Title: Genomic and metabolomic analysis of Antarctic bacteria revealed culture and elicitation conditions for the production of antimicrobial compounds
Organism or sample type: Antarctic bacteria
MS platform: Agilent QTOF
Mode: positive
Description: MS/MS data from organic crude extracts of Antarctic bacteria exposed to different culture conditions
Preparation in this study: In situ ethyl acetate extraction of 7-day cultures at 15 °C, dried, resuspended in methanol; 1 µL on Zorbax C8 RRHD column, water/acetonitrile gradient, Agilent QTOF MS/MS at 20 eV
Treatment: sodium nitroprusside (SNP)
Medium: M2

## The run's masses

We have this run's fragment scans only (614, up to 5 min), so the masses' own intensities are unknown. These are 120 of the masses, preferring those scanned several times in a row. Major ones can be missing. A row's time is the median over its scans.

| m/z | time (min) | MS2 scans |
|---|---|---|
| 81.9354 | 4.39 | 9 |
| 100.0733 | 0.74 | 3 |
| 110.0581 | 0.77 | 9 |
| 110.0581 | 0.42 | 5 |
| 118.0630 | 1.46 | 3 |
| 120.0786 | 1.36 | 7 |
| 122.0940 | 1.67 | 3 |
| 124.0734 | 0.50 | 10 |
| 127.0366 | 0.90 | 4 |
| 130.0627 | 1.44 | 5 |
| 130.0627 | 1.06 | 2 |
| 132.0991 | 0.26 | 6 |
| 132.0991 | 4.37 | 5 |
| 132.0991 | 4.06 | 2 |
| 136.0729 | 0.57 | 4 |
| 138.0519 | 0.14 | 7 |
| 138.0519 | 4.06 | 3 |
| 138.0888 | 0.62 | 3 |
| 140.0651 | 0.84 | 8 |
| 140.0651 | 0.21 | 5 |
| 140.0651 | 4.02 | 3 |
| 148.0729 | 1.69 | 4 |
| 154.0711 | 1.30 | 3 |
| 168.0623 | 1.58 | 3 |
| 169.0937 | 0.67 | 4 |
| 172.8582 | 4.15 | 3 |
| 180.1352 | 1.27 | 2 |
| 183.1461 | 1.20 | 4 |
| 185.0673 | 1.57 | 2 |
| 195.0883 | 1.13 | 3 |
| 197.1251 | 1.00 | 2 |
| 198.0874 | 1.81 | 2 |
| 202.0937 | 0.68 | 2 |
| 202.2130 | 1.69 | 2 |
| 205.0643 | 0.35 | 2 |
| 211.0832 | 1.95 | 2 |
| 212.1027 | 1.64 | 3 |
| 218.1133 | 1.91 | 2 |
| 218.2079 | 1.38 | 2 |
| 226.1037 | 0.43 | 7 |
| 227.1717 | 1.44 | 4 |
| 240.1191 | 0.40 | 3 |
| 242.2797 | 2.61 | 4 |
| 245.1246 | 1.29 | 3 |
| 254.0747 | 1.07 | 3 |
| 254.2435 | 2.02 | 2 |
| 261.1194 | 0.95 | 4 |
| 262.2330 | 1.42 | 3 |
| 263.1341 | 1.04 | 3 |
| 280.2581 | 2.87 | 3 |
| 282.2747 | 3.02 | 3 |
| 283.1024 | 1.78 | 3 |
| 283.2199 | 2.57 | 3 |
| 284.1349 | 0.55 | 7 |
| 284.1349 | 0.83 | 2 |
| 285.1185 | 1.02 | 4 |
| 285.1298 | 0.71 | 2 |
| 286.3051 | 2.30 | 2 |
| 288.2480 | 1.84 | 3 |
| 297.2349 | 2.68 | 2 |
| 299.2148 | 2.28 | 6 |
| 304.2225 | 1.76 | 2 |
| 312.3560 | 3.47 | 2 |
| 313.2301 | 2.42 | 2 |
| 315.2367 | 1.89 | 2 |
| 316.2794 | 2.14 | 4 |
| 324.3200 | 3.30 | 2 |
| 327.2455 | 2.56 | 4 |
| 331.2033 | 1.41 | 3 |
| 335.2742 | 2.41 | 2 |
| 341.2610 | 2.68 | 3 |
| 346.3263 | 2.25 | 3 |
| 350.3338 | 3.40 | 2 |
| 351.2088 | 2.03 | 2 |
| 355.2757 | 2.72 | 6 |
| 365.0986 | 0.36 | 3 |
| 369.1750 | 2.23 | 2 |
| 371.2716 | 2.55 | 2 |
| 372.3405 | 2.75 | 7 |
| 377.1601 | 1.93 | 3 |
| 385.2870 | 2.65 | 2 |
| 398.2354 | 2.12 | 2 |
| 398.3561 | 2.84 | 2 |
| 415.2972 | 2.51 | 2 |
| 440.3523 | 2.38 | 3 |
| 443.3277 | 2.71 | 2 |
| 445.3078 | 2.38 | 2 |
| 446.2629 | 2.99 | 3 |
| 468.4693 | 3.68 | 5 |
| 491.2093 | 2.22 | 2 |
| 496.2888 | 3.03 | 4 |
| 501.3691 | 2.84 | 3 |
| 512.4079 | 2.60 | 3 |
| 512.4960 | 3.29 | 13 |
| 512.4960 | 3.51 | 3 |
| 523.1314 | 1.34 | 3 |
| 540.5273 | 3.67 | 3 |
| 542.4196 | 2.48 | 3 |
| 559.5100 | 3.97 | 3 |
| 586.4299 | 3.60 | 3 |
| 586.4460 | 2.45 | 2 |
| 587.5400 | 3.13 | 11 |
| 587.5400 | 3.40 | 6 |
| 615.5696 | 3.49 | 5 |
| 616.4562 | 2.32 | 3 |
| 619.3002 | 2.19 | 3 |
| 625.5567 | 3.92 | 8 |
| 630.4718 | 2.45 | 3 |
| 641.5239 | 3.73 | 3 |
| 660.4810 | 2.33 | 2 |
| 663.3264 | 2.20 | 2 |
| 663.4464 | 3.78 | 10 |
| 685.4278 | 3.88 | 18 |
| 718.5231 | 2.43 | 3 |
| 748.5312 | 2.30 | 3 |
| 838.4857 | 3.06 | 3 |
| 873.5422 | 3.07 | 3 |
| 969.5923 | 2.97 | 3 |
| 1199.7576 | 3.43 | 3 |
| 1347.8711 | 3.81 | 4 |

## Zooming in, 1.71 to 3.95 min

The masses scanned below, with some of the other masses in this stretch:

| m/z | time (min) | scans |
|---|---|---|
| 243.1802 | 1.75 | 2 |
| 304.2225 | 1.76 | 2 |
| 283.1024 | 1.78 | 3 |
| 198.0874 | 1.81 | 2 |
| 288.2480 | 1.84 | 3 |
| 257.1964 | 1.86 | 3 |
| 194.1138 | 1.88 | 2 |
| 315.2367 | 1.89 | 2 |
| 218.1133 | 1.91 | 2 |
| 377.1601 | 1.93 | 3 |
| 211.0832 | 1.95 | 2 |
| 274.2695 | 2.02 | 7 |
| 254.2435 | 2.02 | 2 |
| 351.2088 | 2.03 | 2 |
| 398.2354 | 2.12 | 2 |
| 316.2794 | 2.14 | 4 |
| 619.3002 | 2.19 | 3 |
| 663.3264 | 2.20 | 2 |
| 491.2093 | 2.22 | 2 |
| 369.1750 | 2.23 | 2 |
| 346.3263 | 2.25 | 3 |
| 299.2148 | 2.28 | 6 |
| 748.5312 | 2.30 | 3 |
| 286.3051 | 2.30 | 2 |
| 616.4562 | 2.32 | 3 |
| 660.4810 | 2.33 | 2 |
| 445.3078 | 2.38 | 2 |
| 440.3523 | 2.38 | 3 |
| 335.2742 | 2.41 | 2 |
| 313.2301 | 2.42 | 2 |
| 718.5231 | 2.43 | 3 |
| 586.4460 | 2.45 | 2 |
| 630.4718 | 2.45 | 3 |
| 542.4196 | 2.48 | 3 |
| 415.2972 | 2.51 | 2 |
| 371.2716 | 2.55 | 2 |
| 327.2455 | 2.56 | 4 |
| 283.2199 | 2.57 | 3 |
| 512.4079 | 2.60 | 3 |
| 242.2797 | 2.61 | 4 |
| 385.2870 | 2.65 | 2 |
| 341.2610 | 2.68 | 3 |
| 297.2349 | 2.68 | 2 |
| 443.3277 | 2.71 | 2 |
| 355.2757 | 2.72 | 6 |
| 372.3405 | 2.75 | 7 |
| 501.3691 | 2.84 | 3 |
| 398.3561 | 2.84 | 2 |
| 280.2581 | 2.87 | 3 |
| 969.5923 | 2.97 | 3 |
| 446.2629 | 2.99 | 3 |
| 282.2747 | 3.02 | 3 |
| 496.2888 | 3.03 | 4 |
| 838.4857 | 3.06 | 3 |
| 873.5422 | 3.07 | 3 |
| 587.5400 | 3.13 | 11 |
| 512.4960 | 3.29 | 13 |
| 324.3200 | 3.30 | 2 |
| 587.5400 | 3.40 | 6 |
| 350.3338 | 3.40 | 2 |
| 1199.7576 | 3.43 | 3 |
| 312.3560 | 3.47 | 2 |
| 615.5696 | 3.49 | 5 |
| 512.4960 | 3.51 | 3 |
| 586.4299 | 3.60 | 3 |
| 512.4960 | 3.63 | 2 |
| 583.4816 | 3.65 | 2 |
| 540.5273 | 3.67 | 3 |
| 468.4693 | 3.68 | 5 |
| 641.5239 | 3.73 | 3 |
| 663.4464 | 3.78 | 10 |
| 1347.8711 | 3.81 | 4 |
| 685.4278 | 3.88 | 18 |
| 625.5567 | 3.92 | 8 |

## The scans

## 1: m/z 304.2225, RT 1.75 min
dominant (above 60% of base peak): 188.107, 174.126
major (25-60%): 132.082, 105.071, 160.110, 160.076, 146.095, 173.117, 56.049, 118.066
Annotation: By mass alone: 56.049 C3H6N+. No formula scored well. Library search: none.

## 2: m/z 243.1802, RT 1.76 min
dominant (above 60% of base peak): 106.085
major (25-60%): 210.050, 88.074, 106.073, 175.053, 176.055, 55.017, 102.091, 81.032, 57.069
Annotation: By mass alone: 106.085 C4H12NO2+, 88.074 C4H10NO+, 57.069 C4H9+. No formula scored well. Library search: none.

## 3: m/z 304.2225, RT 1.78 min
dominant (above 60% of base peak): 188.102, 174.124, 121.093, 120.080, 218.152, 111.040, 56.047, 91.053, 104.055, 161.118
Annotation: No formula scored well. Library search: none.

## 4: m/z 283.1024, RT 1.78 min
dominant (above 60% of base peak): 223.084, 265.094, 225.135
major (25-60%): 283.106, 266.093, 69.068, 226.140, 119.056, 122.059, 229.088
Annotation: Best ion formula, uncertain: C11H15N4O5+.

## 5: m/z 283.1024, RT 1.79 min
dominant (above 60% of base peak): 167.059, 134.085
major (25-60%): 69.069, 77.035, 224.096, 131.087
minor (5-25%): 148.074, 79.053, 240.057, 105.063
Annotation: By mass alone: 69.069 C5H9+. No formula scored well. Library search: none.

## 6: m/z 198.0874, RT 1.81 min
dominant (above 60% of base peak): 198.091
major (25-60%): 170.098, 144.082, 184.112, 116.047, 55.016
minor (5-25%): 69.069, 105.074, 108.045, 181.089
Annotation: By mass alone: 69.069 C5H9+, 55.016 C3H3O+. No formula scored well. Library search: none.

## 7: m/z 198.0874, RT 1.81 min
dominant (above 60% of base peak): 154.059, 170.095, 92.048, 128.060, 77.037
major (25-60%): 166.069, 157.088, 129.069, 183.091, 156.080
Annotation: No formula scored well. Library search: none.

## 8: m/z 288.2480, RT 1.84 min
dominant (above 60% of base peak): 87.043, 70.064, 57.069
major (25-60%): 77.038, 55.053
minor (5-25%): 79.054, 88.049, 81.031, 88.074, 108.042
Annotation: By mass alone: 87.043 C4H7O2+, 79.054 C6H7+, 70.064 C4H8N+, 57.069 C4H9+, 55.053 C4H7+. Commonly read as 70.064 (proline immonium), though other structures fit. No formula scored well. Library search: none.

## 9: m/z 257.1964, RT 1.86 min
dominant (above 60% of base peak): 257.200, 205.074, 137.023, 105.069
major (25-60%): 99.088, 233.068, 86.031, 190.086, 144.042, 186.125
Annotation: No formula scored well. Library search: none.

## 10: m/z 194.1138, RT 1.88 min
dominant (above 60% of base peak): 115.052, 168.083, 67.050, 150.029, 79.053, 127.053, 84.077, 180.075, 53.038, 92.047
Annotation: No formula scored well. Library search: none.

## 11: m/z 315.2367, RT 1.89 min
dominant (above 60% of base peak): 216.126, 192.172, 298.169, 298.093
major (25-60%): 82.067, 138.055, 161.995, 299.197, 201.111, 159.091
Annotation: No formula scored well. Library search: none.

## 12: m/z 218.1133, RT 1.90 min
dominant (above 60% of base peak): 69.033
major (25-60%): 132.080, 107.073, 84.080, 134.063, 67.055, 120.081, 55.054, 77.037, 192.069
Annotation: Best ion formula, uncertain: C11H17NNaO2+. This ion alone may not settle the call.
Peaks: 55.054: C4H7+; 67.055: C5H7+; 69.033: C4H5O+; 84.080: C5H10N+; 120.081: C8H10N+ (loss of C3H7NaO2); 132.080: C9H10N+

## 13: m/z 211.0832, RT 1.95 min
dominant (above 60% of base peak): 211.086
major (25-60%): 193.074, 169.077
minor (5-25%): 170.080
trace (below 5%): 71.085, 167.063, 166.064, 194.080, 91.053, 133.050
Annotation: [M+H]+ of C13H10N2O, probably 1-acetyl beta carboline, CC(=O)c1nccc2c1[nH]c1ccccc12.
Chance of each structure for C13H10N2O [M+H]+: 1-acetyl beta carboline, CC(=O)c1nccc2c1[nH]c1ccccc12, p=0.71; 1-(3H-benzo[e]benzimidazol-2-yl)ethanone, CC(=O)c1nc2c(ccc3ccccc32)[nH]1, p=0.05; not listed, p=0.24
Peaks: 91.053: C7H7+; 166.064: C12H8N+ (loss of CH3NO); 169.077: C11H9N2+ (loss of C2H2O); 193.074: C13H9N2+ (loss of H2O); 211.086: C13H11N2O+ precursor

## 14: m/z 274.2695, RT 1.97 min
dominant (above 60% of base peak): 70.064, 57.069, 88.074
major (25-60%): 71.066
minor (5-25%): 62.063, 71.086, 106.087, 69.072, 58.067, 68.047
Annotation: The ion is C16H36NO2+.
Chance of each structure: Lauryldiethanolamine, CCCCCCCCCCCCN(CCO)CCO as [M+H]+, p=0.32; 2-[2-ethyldecyl(2-hydroxyethyl)amino]ethanol, CCCCCCCCC(CC)CN(CCO)CCO as [M+H]+, p=0.05; Palmitic acid, CCCCCCCCCCCCCCCC(=O)O as [M+NH4]+, p=0.04; not listed, p=0.59
Peaks: 57.069: C4H9+; 70.064: C4H8N+; 71.086: C5H11+; 88.074: C4H10NO+; 106.087: C4H12NO2+

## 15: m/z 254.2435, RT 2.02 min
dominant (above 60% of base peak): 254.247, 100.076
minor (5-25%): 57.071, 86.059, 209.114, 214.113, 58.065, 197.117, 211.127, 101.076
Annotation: No formula scored well. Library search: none.

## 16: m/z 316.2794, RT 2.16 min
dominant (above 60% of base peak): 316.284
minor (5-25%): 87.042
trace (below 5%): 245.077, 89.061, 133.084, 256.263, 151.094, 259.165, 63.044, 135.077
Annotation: By mass alone: 63.044 C2H7O2+. No formula scored well. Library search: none.

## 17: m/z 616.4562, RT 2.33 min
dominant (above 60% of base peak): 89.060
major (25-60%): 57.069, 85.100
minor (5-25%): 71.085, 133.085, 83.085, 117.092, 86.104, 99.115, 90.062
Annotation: Ion C30H66NO11+, likely [M+NH4]+ of C30H62O11; structure open. Likely class: Organooxygen compounds.
Chance of each structure for C30H62O11 [M+NH4]+: CCCCCCCCCCOCCOCCOCCOCCOCCOCCOCCOCCOCCOCCO, p=0.46; not listed, p=0.54
Peaks: 57.069: C4H9+; 71.085: C5H11+; 83.085: C6H11+; 85.100: C6H13+; 89.060: C4H9O2+; 99.115: C7H15+; 117.092: C6H13O2+; 133.085: C6H13O3+

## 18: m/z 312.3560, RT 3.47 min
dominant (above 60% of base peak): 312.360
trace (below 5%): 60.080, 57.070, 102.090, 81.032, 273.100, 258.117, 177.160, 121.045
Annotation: By mass alone: 60.080 C3H10N+, 57.070 C4H9+. No formula scored well. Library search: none.

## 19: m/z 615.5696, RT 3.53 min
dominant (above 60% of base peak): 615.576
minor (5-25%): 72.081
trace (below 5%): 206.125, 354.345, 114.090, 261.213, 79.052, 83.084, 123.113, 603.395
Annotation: By mass alone: 83.084 C6H11+, 72.081 C4H10N+. No formula scored well. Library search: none.

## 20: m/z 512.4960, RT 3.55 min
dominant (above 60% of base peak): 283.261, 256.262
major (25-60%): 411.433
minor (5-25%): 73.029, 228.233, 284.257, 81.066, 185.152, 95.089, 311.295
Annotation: Best ion formula, uncertain: C32H66NO3+. A better scan would help confirm this.
Peaks: 73.029: C3H5O2+; 185.152: C11H21O2+; 228.233: C14H30NO+; 256.262: C16H34NO+; 283.261: C18H35O2+; 284.257: C17H34NO2+; 311.295: C20H39O2+

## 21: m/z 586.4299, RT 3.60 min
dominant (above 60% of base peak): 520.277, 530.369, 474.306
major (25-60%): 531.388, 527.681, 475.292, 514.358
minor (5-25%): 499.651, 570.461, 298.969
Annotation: Best ion formula, uncertain: C36H61NO3P+. A better scan would help confirm this.

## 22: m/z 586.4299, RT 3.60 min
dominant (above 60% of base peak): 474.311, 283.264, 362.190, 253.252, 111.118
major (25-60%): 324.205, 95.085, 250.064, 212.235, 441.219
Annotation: Best ion formula, uncertain: C36H61NO3P+. A better scan would help confirm this.

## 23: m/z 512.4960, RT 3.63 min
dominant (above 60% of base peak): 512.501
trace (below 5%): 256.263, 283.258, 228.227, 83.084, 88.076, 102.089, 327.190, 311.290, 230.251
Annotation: Best ion formula, uncertain: C32H66NO3+. A better scan would help confirm this.

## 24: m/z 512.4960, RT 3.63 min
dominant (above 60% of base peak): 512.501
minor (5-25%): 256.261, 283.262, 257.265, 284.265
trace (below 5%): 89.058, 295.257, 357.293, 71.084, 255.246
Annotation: Best ion formula, uncertain: C32H66NO3+. A better scan would help confirm this.
Peaks: 71.084: C5H11+; 256.261: C16H34NO+; 283.262: C18H35O2+; 512.501: C32H66NO3+ precursor

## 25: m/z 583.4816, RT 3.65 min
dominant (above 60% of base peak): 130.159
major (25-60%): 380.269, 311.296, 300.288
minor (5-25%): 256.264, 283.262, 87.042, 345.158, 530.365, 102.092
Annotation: By mass alone: 130.159 C8H20N+, 87.042 C4H7O2+. Ranked ion formulas (unconfirmed): C37H63N2O3+ 0.10. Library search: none.

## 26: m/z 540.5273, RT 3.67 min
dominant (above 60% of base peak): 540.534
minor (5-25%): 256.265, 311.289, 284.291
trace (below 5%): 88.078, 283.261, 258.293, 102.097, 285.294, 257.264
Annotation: Best ion formula, uncertain: C34H70NO3+. A better scan would help confirm this.

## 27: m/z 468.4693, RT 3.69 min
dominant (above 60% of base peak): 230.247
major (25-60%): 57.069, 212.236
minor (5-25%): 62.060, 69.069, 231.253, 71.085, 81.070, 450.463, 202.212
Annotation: By mass alone: 81.070 C6H9+, 71.085 C5H11+, 69.069 C5H9+, 62.060 C2H8NO+, 57.069 C4H9+. No formula scored well. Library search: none.

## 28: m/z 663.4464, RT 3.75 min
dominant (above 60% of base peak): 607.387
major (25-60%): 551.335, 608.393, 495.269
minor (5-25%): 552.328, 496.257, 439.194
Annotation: [M+H]+ of C42H63O4P, probably Tris(2,4-di-tert-butylphenyl)phosphate, CC(C)(C)c1ccc(OP(=O)(Oc2ccc(C(C)(C)C)cc2C(C)(C)C)Oc2ccc(C(C)(C)C)cc2C(C)(C)C)c(C(C)(C)C)c1. Likely class: Organic phosphoric acids and derivatives.
Chance of each structure for C42H63O4P [M+H]+: Tris(2,4-di-tert-butylphenyl)phosphate, CC(C)(C)c1ccc(OP(=O)(Oc2ccc(C(C)(C)C)cc2C(C)(C)C)Oc2ccc(C(C)(C)C)cc2C(C)(C)C)c(C(C)(C)C)c1, p=0.88; not listed, p=0.12
Peaks: 495.269: C30H40O4P+; 607.387: C38H56O4P+ (loss of C4H8)

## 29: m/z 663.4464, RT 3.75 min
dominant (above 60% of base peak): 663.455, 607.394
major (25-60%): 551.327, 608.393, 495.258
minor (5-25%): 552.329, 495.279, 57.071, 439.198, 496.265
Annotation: [M+H]+ of C42H63O4P, probably Tris(2,4-di-tert-butylphenyl)phosphate, CC(C)(C)c1ccc(OP(=O)(Oc2ccc(C(C)(C)C)cc2C(C)(C)C)Oc2ccc(C(C)(C)C)cc2C(C)(C)C)c(C(C)(C)C)c1. Likely class: Organic phosphoric acids and derivatives.
Chance of each structure for C42H63O4P [M+H]+: Tris(2,4-di-tert-butylphenyl)phosphate, CC(C)(C)c1ccc(OP(=O)(Oc2ccc(C(C)(C)C)cc2C(C)(C)C)Oc2ccc(C(C)(C)C)cc2C(C)(C)C)c(C(C)(C)C)c1, p=0.88; not listed, p=0.12
Peaks: 57.071: C4H9+ from *C(C)(C)C; 439.198: C26H32O4P+; 551.327: C34H48O4P+; 607.394: C38H56O4P+ (loss of C4H8); 663.455: C42H64O4P+ precursor

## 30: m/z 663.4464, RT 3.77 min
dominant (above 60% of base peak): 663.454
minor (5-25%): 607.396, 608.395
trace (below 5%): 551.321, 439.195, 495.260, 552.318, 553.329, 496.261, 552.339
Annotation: The ion is C42H64O4P+. A better scan would help confirm this.

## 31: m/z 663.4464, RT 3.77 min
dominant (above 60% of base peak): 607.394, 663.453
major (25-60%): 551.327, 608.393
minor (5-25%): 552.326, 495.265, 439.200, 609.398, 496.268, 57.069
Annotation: [M+H]+ of C42H63O4P, probably Tris(2,4-di-tert-butylphenyl)phosphate, CC(C)(C)c1ccc(OP(=O)(Oc2ccc(C(C)(C)C)cc2C(C)(C)C)Oc2ccc(C(C)(C)C)cc2C(C)(C)C)c(C(C)(C)C)c1. Likely class: Organic phosphoric acids and derivatives.
Chance of each structure for C42H63O4P [M+H]+: Tris(2,4-di-tert-butylphenyl)phosphate, CC(C)(C)c1ccc(OP(=O)(Oc2ccc(C(C)(C)C)cc2C(C)(C)C)Oc2ccc(C(C)(C)C)cc2C(C)(C)C)c(C(C)(C)C)c1, p=0.88; not listed, p=0.12
Peaks: 57.069: C4H9+ from *C(C)(C)C; 439.200: C26H32O4P+; 495.265: C30H40O4P+; 551.327: C34H48O4P+; 607.394: C38H56O4P+ (loss of C4H8); 663.453: C42H64O4P+ precursor

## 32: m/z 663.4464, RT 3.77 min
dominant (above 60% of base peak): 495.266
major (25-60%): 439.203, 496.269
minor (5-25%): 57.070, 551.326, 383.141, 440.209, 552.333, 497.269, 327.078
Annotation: [M+H]+ of C42H63O4P, probably Tris(2,4-di-tert-butylphenyl)phosphate, CC(C)(C)c1ccc(OP(=O)(Oc2ccc(C(C)(C)C)cc2C(C)(C)C)Oc2ccc(C(C)(C)C)cc2C(C)(C)C)c(C(C)(C)C)c1. Likely class: Organic phosphoric acids and derivatives.
Chance of each structure for C42H63O4P [M+H]+: Tris(2,4-di-tert-butylphenyl)phosphate, CC(C)(C)c1ccc(OP(=O)(Oc2ccc(C(C)(C)C)cc2C(C)(C)C)Oc2ccc(C(C)(C)C)cc2C(C)(C)C)c(C(C)(C)C)c1, p=0.82; not listed, p=0.18
Peaks: 57.070: C4H9+ from *C(C)(C)C; 383.141: C22H24O4P+; 439.203: C26H32O4P+; 495.266: C30H40O4P+; 551.326: C34H48O4P+

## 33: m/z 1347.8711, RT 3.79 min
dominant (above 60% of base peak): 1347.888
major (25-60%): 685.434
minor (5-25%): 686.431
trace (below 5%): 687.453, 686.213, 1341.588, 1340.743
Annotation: Elutes with scan 28, and together they fit one molecule, C42H63O4P, as [M+H]+ there and [2M+Na]+ here. The ion is then C84H126NaO8P2+.

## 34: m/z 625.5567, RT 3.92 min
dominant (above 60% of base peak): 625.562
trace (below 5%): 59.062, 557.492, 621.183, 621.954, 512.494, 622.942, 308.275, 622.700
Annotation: Mass differences fit C5H8 to 557.492. By mass alone: 59.062 C2H7N2+. No formula scored well. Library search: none.

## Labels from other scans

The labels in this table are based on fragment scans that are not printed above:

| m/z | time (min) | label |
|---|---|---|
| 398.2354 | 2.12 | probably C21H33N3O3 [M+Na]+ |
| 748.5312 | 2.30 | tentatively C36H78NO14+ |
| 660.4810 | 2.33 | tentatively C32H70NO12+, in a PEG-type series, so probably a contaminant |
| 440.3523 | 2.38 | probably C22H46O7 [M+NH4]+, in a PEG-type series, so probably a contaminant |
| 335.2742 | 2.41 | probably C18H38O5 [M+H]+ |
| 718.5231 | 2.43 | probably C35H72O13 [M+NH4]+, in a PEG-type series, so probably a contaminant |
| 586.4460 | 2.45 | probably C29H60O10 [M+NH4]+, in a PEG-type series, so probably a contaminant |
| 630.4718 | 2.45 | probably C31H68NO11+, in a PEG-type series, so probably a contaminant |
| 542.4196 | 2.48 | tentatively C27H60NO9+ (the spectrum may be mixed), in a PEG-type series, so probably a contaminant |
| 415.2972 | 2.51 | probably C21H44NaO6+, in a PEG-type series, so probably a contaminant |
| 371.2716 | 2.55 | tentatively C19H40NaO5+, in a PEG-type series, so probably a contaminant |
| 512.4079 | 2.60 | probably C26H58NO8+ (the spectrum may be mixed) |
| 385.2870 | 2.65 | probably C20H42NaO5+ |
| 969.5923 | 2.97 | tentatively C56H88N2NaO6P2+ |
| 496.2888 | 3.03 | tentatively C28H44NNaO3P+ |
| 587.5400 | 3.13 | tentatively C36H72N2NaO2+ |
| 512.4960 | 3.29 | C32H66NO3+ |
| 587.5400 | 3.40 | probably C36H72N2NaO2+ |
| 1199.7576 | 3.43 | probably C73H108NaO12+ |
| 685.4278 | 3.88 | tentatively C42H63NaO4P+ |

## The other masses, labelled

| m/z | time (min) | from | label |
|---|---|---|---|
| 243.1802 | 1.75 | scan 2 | no label |
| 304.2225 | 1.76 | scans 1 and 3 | no label |
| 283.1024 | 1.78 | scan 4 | tentatively C11H15N4O5+ |
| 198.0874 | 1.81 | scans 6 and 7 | no label |
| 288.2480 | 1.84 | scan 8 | no label |
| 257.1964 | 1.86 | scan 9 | no label |
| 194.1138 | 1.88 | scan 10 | no label |
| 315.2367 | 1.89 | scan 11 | no label |
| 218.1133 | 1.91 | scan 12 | tentatively C11H17NNaO2+ |
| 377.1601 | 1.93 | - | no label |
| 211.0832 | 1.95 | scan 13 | likely 1-acetyl beta carboline, C13H10N2O [M+H]+ |
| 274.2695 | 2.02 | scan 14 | C16H36NO2+ |
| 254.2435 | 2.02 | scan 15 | no label |
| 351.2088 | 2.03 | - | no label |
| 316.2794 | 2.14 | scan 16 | no label |
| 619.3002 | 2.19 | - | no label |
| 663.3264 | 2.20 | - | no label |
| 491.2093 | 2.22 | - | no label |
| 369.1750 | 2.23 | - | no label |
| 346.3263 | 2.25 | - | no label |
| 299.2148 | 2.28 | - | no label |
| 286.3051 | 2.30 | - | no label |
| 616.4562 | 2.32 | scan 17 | probably C30H62O11 [M+NH4]+, in a PEG-type series, so probably a contaminant |
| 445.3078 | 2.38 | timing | probably [M+Na]+ of the molecule that gives 440.3523 (C22H46O7), in a PEG-type series, so probably a contaminant |
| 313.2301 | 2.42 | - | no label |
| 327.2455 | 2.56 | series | probably an ethoxylated polymer, in a series with steps of C2H4O |
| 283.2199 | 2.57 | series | probably an ethoxylated polymer, in a series with steps of C2H4O |
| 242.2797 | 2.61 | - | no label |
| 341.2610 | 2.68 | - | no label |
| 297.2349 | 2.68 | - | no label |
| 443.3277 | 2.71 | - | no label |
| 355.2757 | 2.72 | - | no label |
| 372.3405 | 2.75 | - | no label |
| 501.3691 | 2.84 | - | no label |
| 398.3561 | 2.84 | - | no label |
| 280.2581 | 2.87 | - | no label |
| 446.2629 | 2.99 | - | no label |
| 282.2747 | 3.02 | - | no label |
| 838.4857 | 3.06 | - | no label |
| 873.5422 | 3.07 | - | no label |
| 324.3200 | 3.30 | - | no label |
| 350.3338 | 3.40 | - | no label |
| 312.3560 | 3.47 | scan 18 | no label |
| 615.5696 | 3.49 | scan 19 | no label |
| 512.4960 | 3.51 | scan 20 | tentatively C32H66NO3+ |
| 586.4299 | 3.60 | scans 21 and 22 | tentatively C36H61NO3P+ |
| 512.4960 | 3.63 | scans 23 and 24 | tentatively C32H66NO3+ |
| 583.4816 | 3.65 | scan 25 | no label |
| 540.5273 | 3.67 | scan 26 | tentatively C34H70NO3+ |
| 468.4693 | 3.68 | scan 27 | no label |
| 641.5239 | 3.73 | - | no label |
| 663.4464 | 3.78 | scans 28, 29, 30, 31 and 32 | likely Tris(2,4-di-tert-butylphenyl)phosphate, C42H63O4P [M+H]+, usually a lab contaminant |
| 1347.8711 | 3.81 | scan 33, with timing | probably [2M+Na]+ of the molecule that gives 663.4464 (likely Tris(2,4-di-tert-butylphenyl)phosphate), usually a lab contaminant |
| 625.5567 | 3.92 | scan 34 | no label |

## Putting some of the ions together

- At 2.38 min, 2 masses probably come from one molecule, C22H46O7, in a PEG-type series, so probably a contaminant: 440.3523 [M+NH4]+ and 445.3078 [M+Na]+.
- At 3.78 min, 2 masses probably come from one molecule, likely Tris(2,4-di-tert-butylphenyl)phosphate (C42H63O4P), usually a lab contaminant: 663.4464 [M+H]+ and 1347.8711 [2M+Na]+.